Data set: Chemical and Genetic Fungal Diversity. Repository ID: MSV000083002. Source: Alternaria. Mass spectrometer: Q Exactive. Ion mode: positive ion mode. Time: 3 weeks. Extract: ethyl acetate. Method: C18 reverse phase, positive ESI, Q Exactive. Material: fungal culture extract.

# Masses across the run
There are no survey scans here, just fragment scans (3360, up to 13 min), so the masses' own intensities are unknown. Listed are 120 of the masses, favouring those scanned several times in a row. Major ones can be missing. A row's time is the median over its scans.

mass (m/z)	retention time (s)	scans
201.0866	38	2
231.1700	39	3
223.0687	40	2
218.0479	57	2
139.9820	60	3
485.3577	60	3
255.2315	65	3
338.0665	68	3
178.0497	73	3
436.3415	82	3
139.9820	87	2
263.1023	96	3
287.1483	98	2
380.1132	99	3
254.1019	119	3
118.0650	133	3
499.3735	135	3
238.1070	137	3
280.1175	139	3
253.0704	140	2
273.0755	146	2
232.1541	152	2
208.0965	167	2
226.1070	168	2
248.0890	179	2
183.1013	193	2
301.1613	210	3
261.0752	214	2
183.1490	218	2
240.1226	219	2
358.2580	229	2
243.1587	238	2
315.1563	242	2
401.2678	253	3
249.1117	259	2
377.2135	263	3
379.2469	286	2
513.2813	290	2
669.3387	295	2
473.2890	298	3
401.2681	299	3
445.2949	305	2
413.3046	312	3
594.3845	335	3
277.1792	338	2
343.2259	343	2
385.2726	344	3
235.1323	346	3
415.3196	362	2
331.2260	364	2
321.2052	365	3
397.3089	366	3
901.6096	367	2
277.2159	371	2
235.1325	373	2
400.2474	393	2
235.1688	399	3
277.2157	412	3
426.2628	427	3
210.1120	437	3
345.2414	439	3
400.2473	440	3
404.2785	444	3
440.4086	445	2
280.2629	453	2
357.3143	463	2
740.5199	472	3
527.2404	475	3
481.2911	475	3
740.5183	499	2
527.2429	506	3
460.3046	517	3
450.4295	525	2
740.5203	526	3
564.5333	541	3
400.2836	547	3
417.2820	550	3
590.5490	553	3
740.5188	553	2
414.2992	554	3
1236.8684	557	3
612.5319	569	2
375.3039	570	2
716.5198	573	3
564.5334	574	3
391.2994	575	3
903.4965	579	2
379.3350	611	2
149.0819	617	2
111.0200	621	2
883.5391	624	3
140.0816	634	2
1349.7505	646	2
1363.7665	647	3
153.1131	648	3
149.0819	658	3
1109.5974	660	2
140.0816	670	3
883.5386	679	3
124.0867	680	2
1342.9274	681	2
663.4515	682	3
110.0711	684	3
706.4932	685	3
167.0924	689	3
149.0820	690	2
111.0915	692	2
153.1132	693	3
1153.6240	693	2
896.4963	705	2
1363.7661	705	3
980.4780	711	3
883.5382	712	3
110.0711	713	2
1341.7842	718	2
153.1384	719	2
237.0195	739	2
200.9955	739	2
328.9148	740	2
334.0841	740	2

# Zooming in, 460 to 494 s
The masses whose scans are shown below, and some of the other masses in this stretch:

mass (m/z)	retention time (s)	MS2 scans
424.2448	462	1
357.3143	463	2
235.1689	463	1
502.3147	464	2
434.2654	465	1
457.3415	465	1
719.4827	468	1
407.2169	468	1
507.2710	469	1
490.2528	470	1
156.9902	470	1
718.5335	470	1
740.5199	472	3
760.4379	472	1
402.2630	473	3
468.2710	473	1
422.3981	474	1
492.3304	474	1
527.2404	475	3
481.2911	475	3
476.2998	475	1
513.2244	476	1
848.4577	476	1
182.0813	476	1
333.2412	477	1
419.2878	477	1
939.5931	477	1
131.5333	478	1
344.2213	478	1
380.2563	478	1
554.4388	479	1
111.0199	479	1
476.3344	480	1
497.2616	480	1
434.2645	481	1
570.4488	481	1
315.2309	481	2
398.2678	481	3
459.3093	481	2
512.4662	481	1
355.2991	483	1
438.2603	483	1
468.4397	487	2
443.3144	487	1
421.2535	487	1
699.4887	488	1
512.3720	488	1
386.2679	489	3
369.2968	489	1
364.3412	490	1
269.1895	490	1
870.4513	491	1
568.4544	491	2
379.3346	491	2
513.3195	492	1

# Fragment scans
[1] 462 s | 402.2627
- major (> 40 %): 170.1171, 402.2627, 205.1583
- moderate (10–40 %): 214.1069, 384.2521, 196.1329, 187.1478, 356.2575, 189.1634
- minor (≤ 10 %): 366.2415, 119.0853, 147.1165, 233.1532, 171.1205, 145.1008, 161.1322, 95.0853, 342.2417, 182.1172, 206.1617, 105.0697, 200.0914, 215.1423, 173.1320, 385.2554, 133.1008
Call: Likely formula C24H35NO4 ([M+H]+, ion C24H36NO4+). (p = 0.96).
Fragment ions: 402.2627 C24H36NO4+ (precursor) | 384.2521 C24H34NO3+ (loss of H2O) | 366.2415 C24H32NO2+ (loss of 2 H2O) | 356.2575 C23H34NO2+ (loss of CH2O2) | 342.2417 C22H32NO2+ (loss of C2H4O2) | 233.1532 C15H21O2+ (loss of C9H15NO2) | 214.1069 C10H16NO4+ (loss of C14H20) | 205.1583 C14H21O+ (loss of C10H15NO3) | 196.1329 C11H18NO2+ | 189.1634 C14H21+ | 187.1478 C14H19+ | 182.1172 C10H16NO2+ | 170.1171 C9H16NO2+ | 161.1322 C12H17+ | 147.1165 C11H15+ | 145.1008 C11H13+ | 119.0853 C9H11+ | 95.0853 C7H11+

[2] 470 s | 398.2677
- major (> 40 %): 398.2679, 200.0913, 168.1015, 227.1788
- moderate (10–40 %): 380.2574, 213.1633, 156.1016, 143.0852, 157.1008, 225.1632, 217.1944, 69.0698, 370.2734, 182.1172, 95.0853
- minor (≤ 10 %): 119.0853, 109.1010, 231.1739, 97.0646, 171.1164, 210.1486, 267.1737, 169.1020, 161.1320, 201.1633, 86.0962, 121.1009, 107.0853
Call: Ion formula probably C25H36NO3+. (p = 0.59).
Chance of each structure: CC1CC(C)C2C(C=CC(C3(C)OC3C)C2C(=O)C2=C(O)C(C(C)C)N(C)C2=O)C1 as [M+H-H2O]+, p=14% | CC=C(C)C1C(C)=CC2C=CCC(C)C2C1C(O)=C1C(=O)C(C(C)C)N(C)C1=O as [M+H]+ (in silico), p=4% | something else, p=82%
Fragment ions: 398.2679 C25H36NO3+ (precursor) | 380.2574 C25H34NO2+ (loss of H2O) | 370.2734 C24H36NO2+ (loss of CO) | 267.1737 C19H23O+ (loss of C6H13NO2) | 231.1739 C16H23O+ (loss of C9H13NO2) | 227.1788 C17H23+ (loss of C8H13NO3) | 225.1632 C17H21+ (loss of C8H15NO3) | 217.1944 C16H25+ (loss of C9H11NO3) | 213.1633 C16H21+ (loss of C9H15NO3) | 210.1486 C12H20NO2+ (loss of C13H16O) | 201.1633 C15H21+ (loss of C10H15NO3) | 182.1172 C10H16NO2+ | 171.1164 C13H15+ | 168.1015 C9H14NO2+ | 161.1320 C12H17+ | 157.1008 C12H13+ | 156.1016 C8H14NO2+ | 143.0852 C11H11+ | 121.1009 C9H13+ | 119.0853 C9H11+ | 109.1010 C8H13+ | 107.0853 C8H11+ | 97.0646 C6H9O+ | 95.0853 C7H11+ | 86.0962 C5H12N+ | 69.0698 C5H9+

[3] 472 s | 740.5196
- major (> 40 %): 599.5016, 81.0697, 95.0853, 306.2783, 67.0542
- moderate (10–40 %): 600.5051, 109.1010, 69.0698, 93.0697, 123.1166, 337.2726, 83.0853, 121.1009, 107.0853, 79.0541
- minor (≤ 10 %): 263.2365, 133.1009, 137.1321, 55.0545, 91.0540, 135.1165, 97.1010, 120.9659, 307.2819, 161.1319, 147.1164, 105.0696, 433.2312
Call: Probably PE 34:1, C39H76NO8P, as [M+Na]+. Another ion of the same compound would help confirm this. (p = 0.78).
Fragment ions: 599.5016 C37H68NaO4+ (loss of C2H8NO4P) | 433.2312 C19H39NaO7P+ | 337.2726 C21H37O3+ | 306.2783 C20H36NO+ | 263.2365 C18H31O+ | 161.1319 C12H17+ | 147.1164 C11H15+ | 137.1321 C10H17+ | 135.1165 C10H15+ | 133.1009 C10H13+ | 123.1166 C9H15+ | 121.1009 C9H13+ | 109.1010 C8H13+ | 107.0853 C8H11+ | 105.0696 C8H9+ | 97.1010 C7H13+ | 95.0853 C7H11+ | 93.0697 C7H9+ | 91.0540 C7H7+ | 83.0853 C6H11+ | 81.0697 C6H9+ | 79.0541 C6H7+ | 69.0698 C5H9+ | 67.0542 C5H7+ | 55.0545 C4H7+

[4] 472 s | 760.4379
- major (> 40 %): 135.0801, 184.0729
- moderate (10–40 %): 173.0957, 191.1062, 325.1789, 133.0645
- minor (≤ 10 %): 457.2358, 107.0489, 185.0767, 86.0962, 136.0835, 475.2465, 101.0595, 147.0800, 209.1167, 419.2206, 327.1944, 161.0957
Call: Fragments with one fitting formula: 135.0801 C9H11O+, 107.0489 C7H7O+, 86.0962 C5H12N+. No formula scored well. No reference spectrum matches.

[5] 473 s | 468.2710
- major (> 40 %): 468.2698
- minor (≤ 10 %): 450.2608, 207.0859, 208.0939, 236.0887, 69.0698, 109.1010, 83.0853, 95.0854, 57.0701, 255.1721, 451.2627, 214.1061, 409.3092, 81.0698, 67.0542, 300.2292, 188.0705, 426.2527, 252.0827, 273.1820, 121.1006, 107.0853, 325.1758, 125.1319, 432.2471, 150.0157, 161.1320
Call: Likely formula C26H39NO5 ([M+Na]+, ion C26H39NNaO5+). (p = 0.79).
Fragment ions: 468.2698 C26H39NNaO5+ (precursor) | 450.2608 C26H37NNaO4+ (loss of H2O) | 325.1758 C19H26NaO3+ (loss of C7H13NO2) | 300.2292 C18H31NNaO+ (loss of C8H8O4) | 273.1820 C16H26NaO2+ (loss of C10H13NO3) | 255.1721 C16H24NaO+ | 236.0887 C10H15NNaO4+ | 214.1061 C10H16NO4+ | 208.0939 C9H15NNaO3+ | 188.0705 C11H10NO2+ | 161.1320 C12H17+ | 150.0157 C5H5NNaO3+ | 125.1319 C9H17+ | 121.1006 C9H13+ | 109.1010 C8H13+ | 107.0853 C8H11+ | 95.0854 C7H11+ | 83.0853 C6H11+ | 81.0698 C6H9+ | 69.0698 C5H9+ | 67.0542 C5H7+ | 57.0701 C4H9+

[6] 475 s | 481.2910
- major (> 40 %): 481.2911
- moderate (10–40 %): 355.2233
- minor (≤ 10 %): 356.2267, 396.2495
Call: Likely formula C28H42O5 ([M+Na]+, ion C28H42NaO5+). (p = 0.84).
Fragment ions: 481.2911 C28H42NaO5+ (precursor) | 355.2233 C21H32NaO3+ (loss of C7H10O2)

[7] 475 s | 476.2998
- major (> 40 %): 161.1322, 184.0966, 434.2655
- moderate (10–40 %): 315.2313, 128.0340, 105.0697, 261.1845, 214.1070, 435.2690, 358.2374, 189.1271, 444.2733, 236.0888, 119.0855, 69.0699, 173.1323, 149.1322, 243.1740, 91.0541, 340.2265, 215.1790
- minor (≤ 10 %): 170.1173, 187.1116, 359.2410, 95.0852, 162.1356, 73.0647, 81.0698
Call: The ion is C27H42NO6+. (p = 1.00).
Fragment ions: 444.2733 C26H38NO5+ (loss of CH4O) | 434.2655 C25H38O6+• | 358.2374 C22H32NO3+ (loss of C5H10O3) | 340.2265 C22H30NO2+ (loss of C5H12O4) | 315.2313 C21H31O2+ (loss of C6H11NO4) | 261.1845 C17H25O2+ | 243.1740 C17H23O+ | 215.1790 C16H23+ | 214.1070 C10H16NO4+ | 189.1271 C13H17O+ | 187.1116 C13H15O+ | 184.0966 C9H14NO3+ | 173.1323 C13H17+ | 170.1173 C9H16NO2+ | 161.1322 C12H17+ | 149.1322 C11H17+ | 128.0340 C5H6NO3+ | 119.0855 C9H11+ | 105.0697 C8H9+ | 95.0852 C7H11+ | 91.0541 C7H7+ | 81.0698 C6H9+ | 73.0647 C4H9O+ | 69.0699 C5H9+

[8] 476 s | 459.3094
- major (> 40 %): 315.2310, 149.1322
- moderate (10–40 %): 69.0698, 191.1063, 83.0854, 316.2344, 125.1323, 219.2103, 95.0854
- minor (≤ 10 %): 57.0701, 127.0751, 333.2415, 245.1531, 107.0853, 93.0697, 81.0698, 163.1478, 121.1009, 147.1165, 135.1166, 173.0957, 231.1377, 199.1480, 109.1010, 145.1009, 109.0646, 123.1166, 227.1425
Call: Tentatively Chaxine B, CC(C)C(C)C=CC(C)C1CCC2C(=CC(=O)OC3(C)CCC(O)CC3=O)C(=O)CCC21C or a related isomer (C28H42O5, [M+H]+). (p = 0.51). Likely class: Prenol lipids.
Chance of each structure for C28H42O5 [M+H]+: Chaxine B, CC(C)C(C)C=CC(C)C1CCC2C(=CC(=O)OC3(C)CCC(O)CC3=O)C(=O)CCC21C, p=41% | CC(C)C(C)C=CC(C)C1CCC2C(=CC(=O)OC3CCC(C)(O)C(=O)C3)C(=O)CCC21C, p=16% | something else, p=43%
Fragment ions: 333.2415 C21H33O3+ (loss of C7H10O2) | 315.2310 C21H31O2+ (loss of C7H12O3) | 245.1531 C16H21O2+ | 231.1377 C15H19O2+ | 219.2103 C16H27+ | 199.1480 C15H19+ | 191.1063 C12H15O2+ | 173.0957 C12H13O+ | 163.1478 C12H19+ | 149.1322 C11H17+ | 147.1165 C11H15+ | 145.1009 C11H13+ | 135.1166 C10H15+ | 127.0751 C7H11O2+ | 125.1323 C9H17+ | 121.1009 C9H13+ | 109.1010 C8H13+ | 109.0646 C7H9O+ | 107.0853 C8H11+ | 95.0854 C7H11+ | 93.0697 C7H9+ | 83.0854 C6H11+ | 81.0698 C6H9+ | 69.0698 C5H9+ | 57.0701 C4H9+

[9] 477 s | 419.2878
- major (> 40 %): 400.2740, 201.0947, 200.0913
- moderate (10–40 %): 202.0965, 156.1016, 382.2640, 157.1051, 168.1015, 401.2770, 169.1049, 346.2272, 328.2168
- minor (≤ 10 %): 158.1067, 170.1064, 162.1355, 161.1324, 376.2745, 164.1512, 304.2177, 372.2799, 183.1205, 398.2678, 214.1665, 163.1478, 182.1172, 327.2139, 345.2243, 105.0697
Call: Fragments with one fitting formula: 161.1324 C12H17+, 156.1016 C8H14NO2+. No formula scored well. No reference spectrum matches.

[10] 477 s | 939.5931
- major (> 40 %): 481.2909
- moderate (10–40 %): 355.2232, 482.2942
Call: Appears at about the same time as scan 8, and together they fit one molecule, C28H42O5, as [M+H]+ there and [2M+Na]+ here. That would make the ion C56H84NaO10+.
Fragment ions: 481.2909 C28H42NaO5+ | 355.2232 C21H32NaO3+

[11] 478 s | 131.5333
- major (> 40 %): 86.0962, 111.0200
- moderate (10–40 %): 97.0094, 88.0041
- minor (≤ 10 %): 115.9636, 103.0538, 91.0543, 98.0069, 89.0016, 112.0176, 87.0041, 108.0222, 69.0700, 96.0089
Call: No formula scored well. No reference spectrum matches.

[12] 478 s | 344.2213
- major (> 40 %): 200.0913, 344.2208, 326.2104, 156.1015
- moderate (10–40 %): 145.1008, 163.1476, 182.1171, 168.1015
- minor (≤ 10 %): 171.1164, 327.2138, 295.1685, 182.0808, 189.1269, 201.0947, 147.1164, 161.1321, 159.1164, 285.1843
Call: Likely formula C21H29NO3 ([M+H]+, ion C21H30NO3+). (p = 0.77).
Fragment ions: 344.2208 C21H30NO3+ (precursor) | 326.2104 C21H28NO2+ (loss of H2O) | 295.1685 C20H23O2+ | 189.1269 C13H17O+ (loss of C8H13NO2) | 182.1171 C10H16NO2+ (loss of C11H14O) | 182.0808 C9H12NO3+ (loss of C12H18) | 171.1164 C13H15+ (loss of C8H15NO3) | 168.1015 C9H14NO2+ (loss of C12H16O) | 163.1476 C12H19+ (loss of C9H11NO3) | 156.1015 C8H14NO2+ (loss of C13H16O) | 147.1164 C11H15+ (loss of C10H15NO3) | 145.1008 C11H13+ (loss of C10H17NO3)

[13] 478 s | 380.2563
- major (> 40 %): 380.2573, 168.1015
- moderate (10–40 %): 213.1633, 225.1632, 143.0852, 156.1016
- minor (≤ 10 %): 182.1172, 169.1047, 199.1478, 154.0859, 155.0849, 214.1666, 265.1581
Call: Fragments with one fitting formula: 156.1016 C8H14NO2+, 143.0852 C11H11+. Ranked ion formulas (unconfirmed): C25H34NO2+, score 0.23. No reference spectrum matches.

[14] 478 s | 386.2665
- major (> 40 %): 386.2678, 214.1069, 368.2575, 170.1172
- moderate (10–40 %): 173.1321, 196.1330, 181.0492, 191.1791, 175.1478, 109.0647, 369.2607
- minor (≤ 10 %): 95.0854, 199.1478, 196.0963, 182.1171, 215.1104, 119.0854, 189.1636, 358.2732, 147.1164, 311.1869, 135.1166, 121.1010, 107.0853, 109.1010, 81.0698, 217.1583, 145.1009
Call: Likely formula C24H35NO3 ([M+H]+, ion C24H36NO3+). (p = 0.91).
Fragment ions: 386.2678 C24H36NO3+ (precursor) | 368.2575 C24H34NO2+ (loss of H2O) | 358.2732 C23H36NO2+ (loss of CO) | 217.1583 C15H21O+ (loss of C9H15NO2) | 199.1478 C15H19+ (loss of C9H17NO3) | 196.1330 C11H18NO2+ (loss of C13H18O) | 196.0963 C10H14NO3+ (loss of C14H22) | 191.1791 C14H23+ (loss of C10H13NO3) | 189.1636 C14H21+ (loss of C10H15NO3) | 182.1171 C10H16NO2+ | 175.1478 C13H19+ | 173.1321 C13H17+ | 170.1172 C9H16NO2+ | 147.1164 C11H15+ | 135.1166 C10H15+ | 121.1010 C9H13+ | 119.0854 C9H11+ | 109.1010 C8H13+ | 109.0647 C7H9O+ | 107.0853 C8H11+ | 95.0854 C7H11+ | 81.0698 C6H9+

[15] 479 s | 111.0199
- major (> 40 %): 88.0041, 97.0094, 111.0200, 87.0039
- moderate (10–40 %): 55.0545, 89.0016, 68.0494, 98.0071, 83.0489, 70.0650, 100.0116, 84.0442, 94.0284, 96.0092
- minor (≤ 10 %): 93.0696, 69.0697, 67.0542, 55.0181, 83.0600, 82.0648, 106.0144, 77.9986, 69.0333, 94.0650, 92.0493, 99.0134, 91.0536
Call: Fragments with one fitting formula: 55.0181 C3H3O+. No formula scored well. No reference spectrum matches.

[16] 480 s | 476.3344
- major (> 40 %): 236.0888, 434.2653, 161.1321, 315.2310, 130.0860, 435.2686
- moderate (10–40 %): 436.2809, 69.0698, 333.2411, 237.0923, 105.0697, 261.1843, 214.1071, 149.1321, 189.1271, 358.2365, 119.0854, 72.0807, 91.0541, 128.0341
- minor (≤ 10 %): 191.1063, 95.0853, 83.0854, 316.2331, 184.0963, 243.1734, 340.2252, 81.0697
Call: Elutes with scan 8, and together they fit one molecule, C28H42O5, as [M+H]+ there and [M+NH4]+ here. The ion is then C28H46NO5+.
Fragment ions: 358.2365 C22H32NO3+ (loss of C6H14O2) | 333.2411 C21H33O3+ (loss of C7H13NO2) | 315.2310 C21H31O2+ (loss of C7H15NO3) | 261.1843 C17H25O2+ | 243.1734 C17H23O+ | 214.1071 C10H16NO4+ | 191.1063 C12H15O2+ | 189.1271 C13H17O+ | 184.0963 C9H14NO3+ | 161.1321 C12H17+ | 149.1321 C11H17+ | 130.0860 C6H12NO2+ | 128.0341 C5H6NO3+ | 119.0854 C9H11+ | 105.0697 C8H9+ | 95.0853 C7H11+ | 91.0541 C7H7+ | 83.0854 C6H11+ | 81.0697 C6H9+ | 72.0807 C4H10N+ | 69.0698 C5H9+

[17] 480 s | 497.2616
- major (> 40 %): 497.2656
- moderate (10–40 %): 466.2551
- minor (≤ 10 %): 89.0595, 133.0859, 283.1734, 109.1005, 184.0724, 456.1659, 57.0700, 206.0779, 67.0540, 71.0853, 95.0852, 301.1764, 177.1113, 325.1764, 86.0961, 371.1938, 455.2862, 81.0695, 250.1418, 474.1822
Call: Fragments with one fitting formula: 133.0859 C6H13O3+, 109.1005 C8H13+, 95.0852 C7H11+, 89.0595 C4H9O2+, 71.0853 C5H11+, 67.0540 C5H7+, 57.0700 C4H9+. Often a marker: 133.0859 (polyethylene glycol unit), 89.0595 (polyethylene glycol unit); isomers are possible. No formula scored well. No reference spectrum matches.

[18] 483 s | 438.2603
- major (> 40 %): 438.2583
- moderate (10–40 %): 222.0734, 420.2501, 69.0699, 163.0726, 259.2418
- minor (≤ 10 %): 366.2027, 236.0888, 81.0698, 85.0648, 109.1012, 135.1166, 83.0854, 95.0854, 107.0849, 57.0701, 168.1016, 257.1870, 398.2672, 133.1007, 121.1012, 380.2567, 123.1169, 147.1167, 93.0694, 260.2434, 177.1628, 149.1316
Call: Likely formula C25H37NO4 ([M+Na]+, ion C25H37NNaO4+). (p = 0.92).
Fragment ions: 438.2583 C25H37NNaO4+ (precursor) | 420.2501 C25H35NNaO3+ (loss of H2O) | 366.2027 C21H29NNaO3+ (loss of C4H8O) | 259.2418 C19H31+ (loss of C6H6NNaO4) | 257.1870 C16H26NaO+ (loss of C9H11NO3) | 236.0888 C10H15NNaO4+ | 222.0734 C9H13NNaO4+ | 177.1628 C13H21+ | 168.1016 C9H14NO2+ | 163.0726 C8H12NaO2+ | 149.1316 C11H17+ | 147.1167 C11H15+ | 135.1166 C10H15+ | 133.1007 C10H13+ | 123.1169 C9H15+ | 121.1012 C9H13+ | 109.1012 C8H13+ | 107.0849 C8H11+ | 95.0854 C7H11+ | 93.0694 C7H9+ | 85.0648 C5H9O+ | 83.0854 C6H11+ | 81.0698 C6H9+ | 69.0699 C5H9+ | 57.0701 C4H9+

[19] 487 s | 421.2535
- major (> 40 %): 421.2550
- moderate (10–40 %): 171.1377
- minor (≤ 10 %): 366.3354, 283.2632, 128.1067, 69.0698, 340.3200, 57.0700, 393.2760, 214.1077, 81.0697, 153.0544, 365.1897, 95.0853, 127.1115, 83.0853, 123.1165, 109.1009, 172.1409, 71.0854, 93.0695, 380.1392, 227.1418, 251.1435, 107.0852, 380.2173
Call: Fragments with one fitting formula: 171.1377 C10H19O2+, 153.0544 C8H9O3+, 128.1067 C7H14NO+, 127.1115 C8H15O+, 123.1165 C9H15+, 109.1009 C8H13+, 107.0852 C8H11+, 95.0853 C7H11+, 93.0695 C7H9+, 83.0853 C6H11+, 81.0697 C6H9+, 71.0854 C5H11+, 69.0698 C5H9+, 57.0700 C4H9+. No formula scored well. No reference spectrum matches.

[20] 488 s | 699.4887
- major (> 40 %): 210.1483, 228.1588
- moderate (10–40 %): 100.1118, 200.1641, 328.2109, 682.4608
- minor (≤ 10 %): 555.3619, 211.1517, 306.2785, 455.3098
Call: Enniatin A, C36H63N3O9, [M+NH4]+, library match (level 2). SMILES CCC(C)C1C(=O)OC(C(C)C)C(=O)N(C)C(C(C)CC)C(=O)OC(C(C)C)C(=O)N(C)C(C(C)CC)C(=O)OC(C(C)C)C(=O)N1C A positional isomer or stereoisomer could give the same spectrum.
Fragment ions: 682.4608 C36H64N3O9+ (loss of NH3) | 555.3619 C29H51N2O8+ (loss of C7H16N2O) | 455.3098 C24H43N2O6+ | 328.2109 C17H30NO5+ | 228.1588 C12H22NO3+ | 210.1483 C12H20NO2+ | 200.1641 C11H22NO2+ | 100.1118 C6H14N+

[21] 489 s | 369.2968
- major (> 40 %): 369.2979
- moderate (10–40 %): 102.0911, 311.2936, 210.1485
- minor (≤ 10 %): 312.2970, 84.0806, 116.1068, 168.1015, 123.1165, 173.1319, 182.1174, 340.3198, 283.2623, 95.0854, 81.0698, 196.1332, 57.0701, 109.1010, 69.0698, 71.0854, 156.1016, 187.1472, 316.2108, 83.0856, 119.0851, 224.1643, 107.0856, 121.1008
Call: Fragments with one fitting formula: 156.1016 C8H14NO2+, 123.1165 C9H15+, 121.1008 C9H13+, 119.0851 C9H11+, 116.1068 C6H14NO+, 109.1010 C8H13+, 107.0856 C8H11+, 102.0911 C5H12NO+, 95.0854 C7H11+, 84.0806 C5H10N+, 83.0856 C6H11+, 81.0698 C6H9+, 71.0854 C5H11+, 69.0698 C5H9+, 57.0701 C4H9+. Often a marker: 84.0806 (lysine or pipecolate immonium); isomers are possible. No formula scored well. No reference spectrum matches.

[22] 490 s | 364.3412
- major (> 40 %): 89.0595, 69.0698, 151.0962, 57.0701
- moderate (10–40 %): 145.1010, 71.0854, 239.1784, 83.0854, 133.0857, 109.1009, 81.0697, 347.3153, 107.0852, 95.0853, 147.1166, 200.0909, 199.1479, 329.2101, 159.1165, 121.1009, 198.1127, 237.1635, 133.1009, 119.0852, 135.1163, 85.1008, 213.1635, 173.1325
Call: Tentatively 2-[2-(2-tetradecoxyethoxy)ethoxy]ethanol, CCCCCCCCCCCCCCOCCOCCOCCO or a related isomer (C20H42O4, [M+NH4]+). (p = 0.51).
Chance of each structure for C20H42O4 [M+NH4]+: 2-[2-(2-tetradecoxyethoxy)ethoxy]ethanol, CCCCCCCCCCCCCCOCCOCCOCCO, p=29% | something else, p=71%
Fragment ions: 347.3153 C20H43O4+ (loss of NH3) | 151.0962 C6H15O4+ | 147.1166 C11H15+ | 135.1163 C10H15+ | 133.1009 C10H13+ | 121.1009 C9H13+ | 119.0852 C9H11+ | 109.1009 C8H13+ | 107.0852 C8H11+ | 95.0853 C7H11+ | 85.1008 C6H13+ | 83.0854 C6H11+ | 81.0697 C6H9+ | 71.0854 C5H11+ | 69.0698 C5H9+ | 57.0701 C4H9+

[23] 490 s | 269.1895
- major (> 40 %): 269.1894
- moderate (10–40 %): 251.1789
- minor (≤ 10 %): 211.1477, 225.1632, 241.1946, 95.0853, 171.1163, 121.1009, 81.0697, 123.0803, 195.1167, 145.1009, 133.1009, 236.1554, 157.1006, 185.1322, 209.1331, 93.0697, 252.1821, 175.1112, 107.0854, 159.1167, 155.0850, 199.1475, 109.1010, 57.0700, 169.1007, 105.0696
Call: The ion is C19H25O+. (p = 1.00). Likely class: Steroids and steroid derivatives.
Fragment ions: 269.1894 C19H25O+ (precursor) | 251.1789 C19H23+ (loss of H2O) | 241.1946 C18H25+ (loss of CO) | 236.1554 C18H20+• | 225.1632 C17H21+ (loss of C2H4O) | 211.1477 C16H19+ (loss of C3H6O) | 209.1331 C16H17+ (loss of C3H8O) | 199.1475 C15H19+ (loss of C4H6O) | 195.1167 C15H15+ (loss of C4H10O) | 185.1322 C14H17+ (loss of C5H8O) | 175.1112 C12H15O+ (loss of C7H10) | 171.1163 C13H15+ (loss of C6H10O) | 169.1007 C13H13+ (loss of C6H12O) | 159.1167 C12H15+ (loss of C7H10O) | 157.1006 C12H13+ (loss of C7H12O) | 155.0850 C12H11+ (loss of C7H14O) | 145.1009 C11H13+ (loss of C8H12O) | 133.1009 C10H13+ (loss of C9H12O) | 123.0803 C8H11O+ (loss of C11H14) | 121.1009 C9H13+ (loss of C10H12O) | 109.1010 C8H13+ (loss of C11H12O) | 107.0854 C8H11+ (loss of C11H14O) | 105.0696 C8H9+ (loss of C11H16O) | 95.0853 C7H11+ (loss of C12H14O) | 93.0697 C7H9+ (loss of C12H16O) | 81.0697 C6H9+ (loss of C13H16O) | 57.0700 C4H9+

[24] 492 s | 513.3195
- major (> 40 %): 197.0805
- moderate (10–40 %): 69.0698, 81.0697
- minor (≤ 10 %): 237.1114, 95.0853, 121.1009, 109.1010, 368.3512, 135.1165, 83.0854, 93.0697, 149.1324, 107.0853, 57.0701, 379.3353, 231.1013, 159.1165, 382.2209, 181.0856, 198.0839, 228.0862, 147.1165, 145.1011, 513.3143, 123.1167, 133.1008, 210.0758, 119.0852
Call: Precursor ion composition C31H45O6+; no structure assigned.
Fragment ions: 513.3143 C31H45O6+ (precursor) | 379.3353 C28H43+ (loss of C3H2O6) | 237.1114 C13H17O4+ | 231.1013 C14H15O3+ | 197.0805 C10H13O4+ | 181.0856 C10H13O3+ | 159.1165 C12H15+ | 149.1324 C11H17+ | 147.1165 C11H15+ | 145.1011 C11H13+ | 135.1165 C10H15+ | 121.1009 C9H13+ | 109.1010 C8H13+ | 107.0853 C8H11+ | 95.0853 C7H11+ | 93.0697 C7H9+ | 83.0854 C6H11+ | 81.0697 C6H9+ | 69.0698 C5H9+ | 57.0701 C4H9+

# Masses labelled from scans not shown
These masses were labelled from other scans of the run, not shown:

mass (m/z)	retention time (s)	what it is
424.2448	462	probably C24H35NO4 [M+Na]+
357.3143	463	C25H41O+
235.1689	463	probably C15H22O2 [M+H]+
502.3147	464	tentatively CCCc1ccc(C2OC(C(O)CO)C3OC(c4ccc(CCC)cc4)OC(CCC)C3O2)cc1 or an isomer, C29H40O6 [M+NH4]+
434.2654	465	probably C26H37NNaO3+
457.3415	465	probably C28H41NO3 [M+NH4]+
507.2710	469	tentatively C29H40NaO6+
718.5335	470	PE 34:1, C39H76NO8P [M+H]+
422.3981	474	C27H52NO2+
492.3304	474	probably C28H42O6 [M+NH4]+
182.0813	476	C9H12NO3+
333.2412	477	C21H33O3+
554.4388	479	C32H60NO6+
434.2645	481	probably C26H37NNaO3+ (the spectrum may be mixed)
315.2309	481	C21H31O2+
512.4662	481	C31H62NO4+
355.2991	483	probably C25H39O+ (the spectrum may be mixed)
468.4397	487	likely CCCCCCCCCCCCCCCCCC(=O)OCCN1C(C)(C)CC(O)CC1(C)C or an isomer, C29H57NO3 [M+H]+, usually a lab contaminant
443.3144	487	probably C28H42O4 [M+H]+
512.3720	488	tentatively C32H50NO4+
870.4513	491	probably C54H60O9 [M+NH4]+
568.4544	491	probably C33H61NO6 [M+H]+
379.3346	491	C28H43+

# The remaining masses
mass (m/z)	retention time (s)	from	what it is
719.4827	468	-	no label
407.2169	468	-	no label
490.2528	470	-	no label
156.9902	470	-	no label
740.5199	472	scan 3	likely PE 34:1, C39H76NO8P [M+Na]+
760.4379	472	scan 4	no label
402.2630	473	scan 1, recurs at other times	probably C24H35NO4 [M+H]+ (perhaps background, or a peak's tail)
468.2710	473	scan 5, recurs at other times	probably C26H39NO5 [M+Na]+ (perhaps background, or a peak's tail)
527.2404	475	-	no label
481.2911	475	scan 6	probably C28H42O5 [M+Na]+
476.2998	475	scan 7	C27H42NO6+
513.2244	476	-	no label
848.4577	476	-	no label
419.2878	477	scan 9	no label
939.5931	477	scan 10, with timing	probably [2M+Na]+ of the molecule that gives 459.3093 (tentatively Chaxine B or an isomer)
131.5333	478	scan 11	no label
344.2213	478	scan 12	probably C21H29NO3 [M+H]+
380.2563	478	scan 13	no label
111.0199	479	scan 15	no label
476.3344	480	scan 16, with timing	probably [M+NH4]+ of the molecule that gives 459.3093 (tentatively Chaxine B or an isomer)
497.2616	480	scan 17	no label
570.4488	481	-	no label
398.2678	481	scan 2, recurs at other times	tentatively C25H36NO3+ (perhaps background, or a peak's tail)
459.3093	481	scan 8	tentatively Chaxine B or an isomer, C28H42O5 [M+H]+
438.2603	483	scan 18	probably C25H37NO4 [M+Na]+
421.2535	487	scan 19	no label
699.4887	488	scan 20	putatively Enniatin A or an isomer, C36H63N3O9 [M+NH4]+
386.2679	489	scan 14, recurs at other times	probably C24H35NO3 [M+H]+ (perhaps background, or a peak's tail)
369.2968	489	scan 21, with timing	probably [M+Na]+ of the molecule that gives 364.3412 (tentatively 2-[2-(2-tetradecoxyethoxy)ethoxy]ethanol or an isomer), usually a lab contaminant
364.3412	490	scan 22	tentatively 2-[2-(2-tetradecoxyethoxy)ethoxy]ethanol or an isomer, C20H42O4 [M+NH4]+, usually a lab contaminant
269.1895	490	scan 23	C19H25O+
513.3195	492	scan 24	C31H45O6+

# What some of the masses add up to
- At 481 s, 3 masses probably come from one molecule, tentatively Chaxine B or an isomer (C28H42O5): 459.3093 [M+H]+, 476.3344 [M+NH4]+ and 939.5931 [2M+Na]+.
- At 490 s, 2 masses probably come from one molecule, tentatively 2-[2-(2-tetradecoxyethoxy)ethoxy]ethanol or an isomer (C20H42O4), usually a lab contaminant: 364.3412 [M+NH4]+ and 369.2968 [M+Na]+.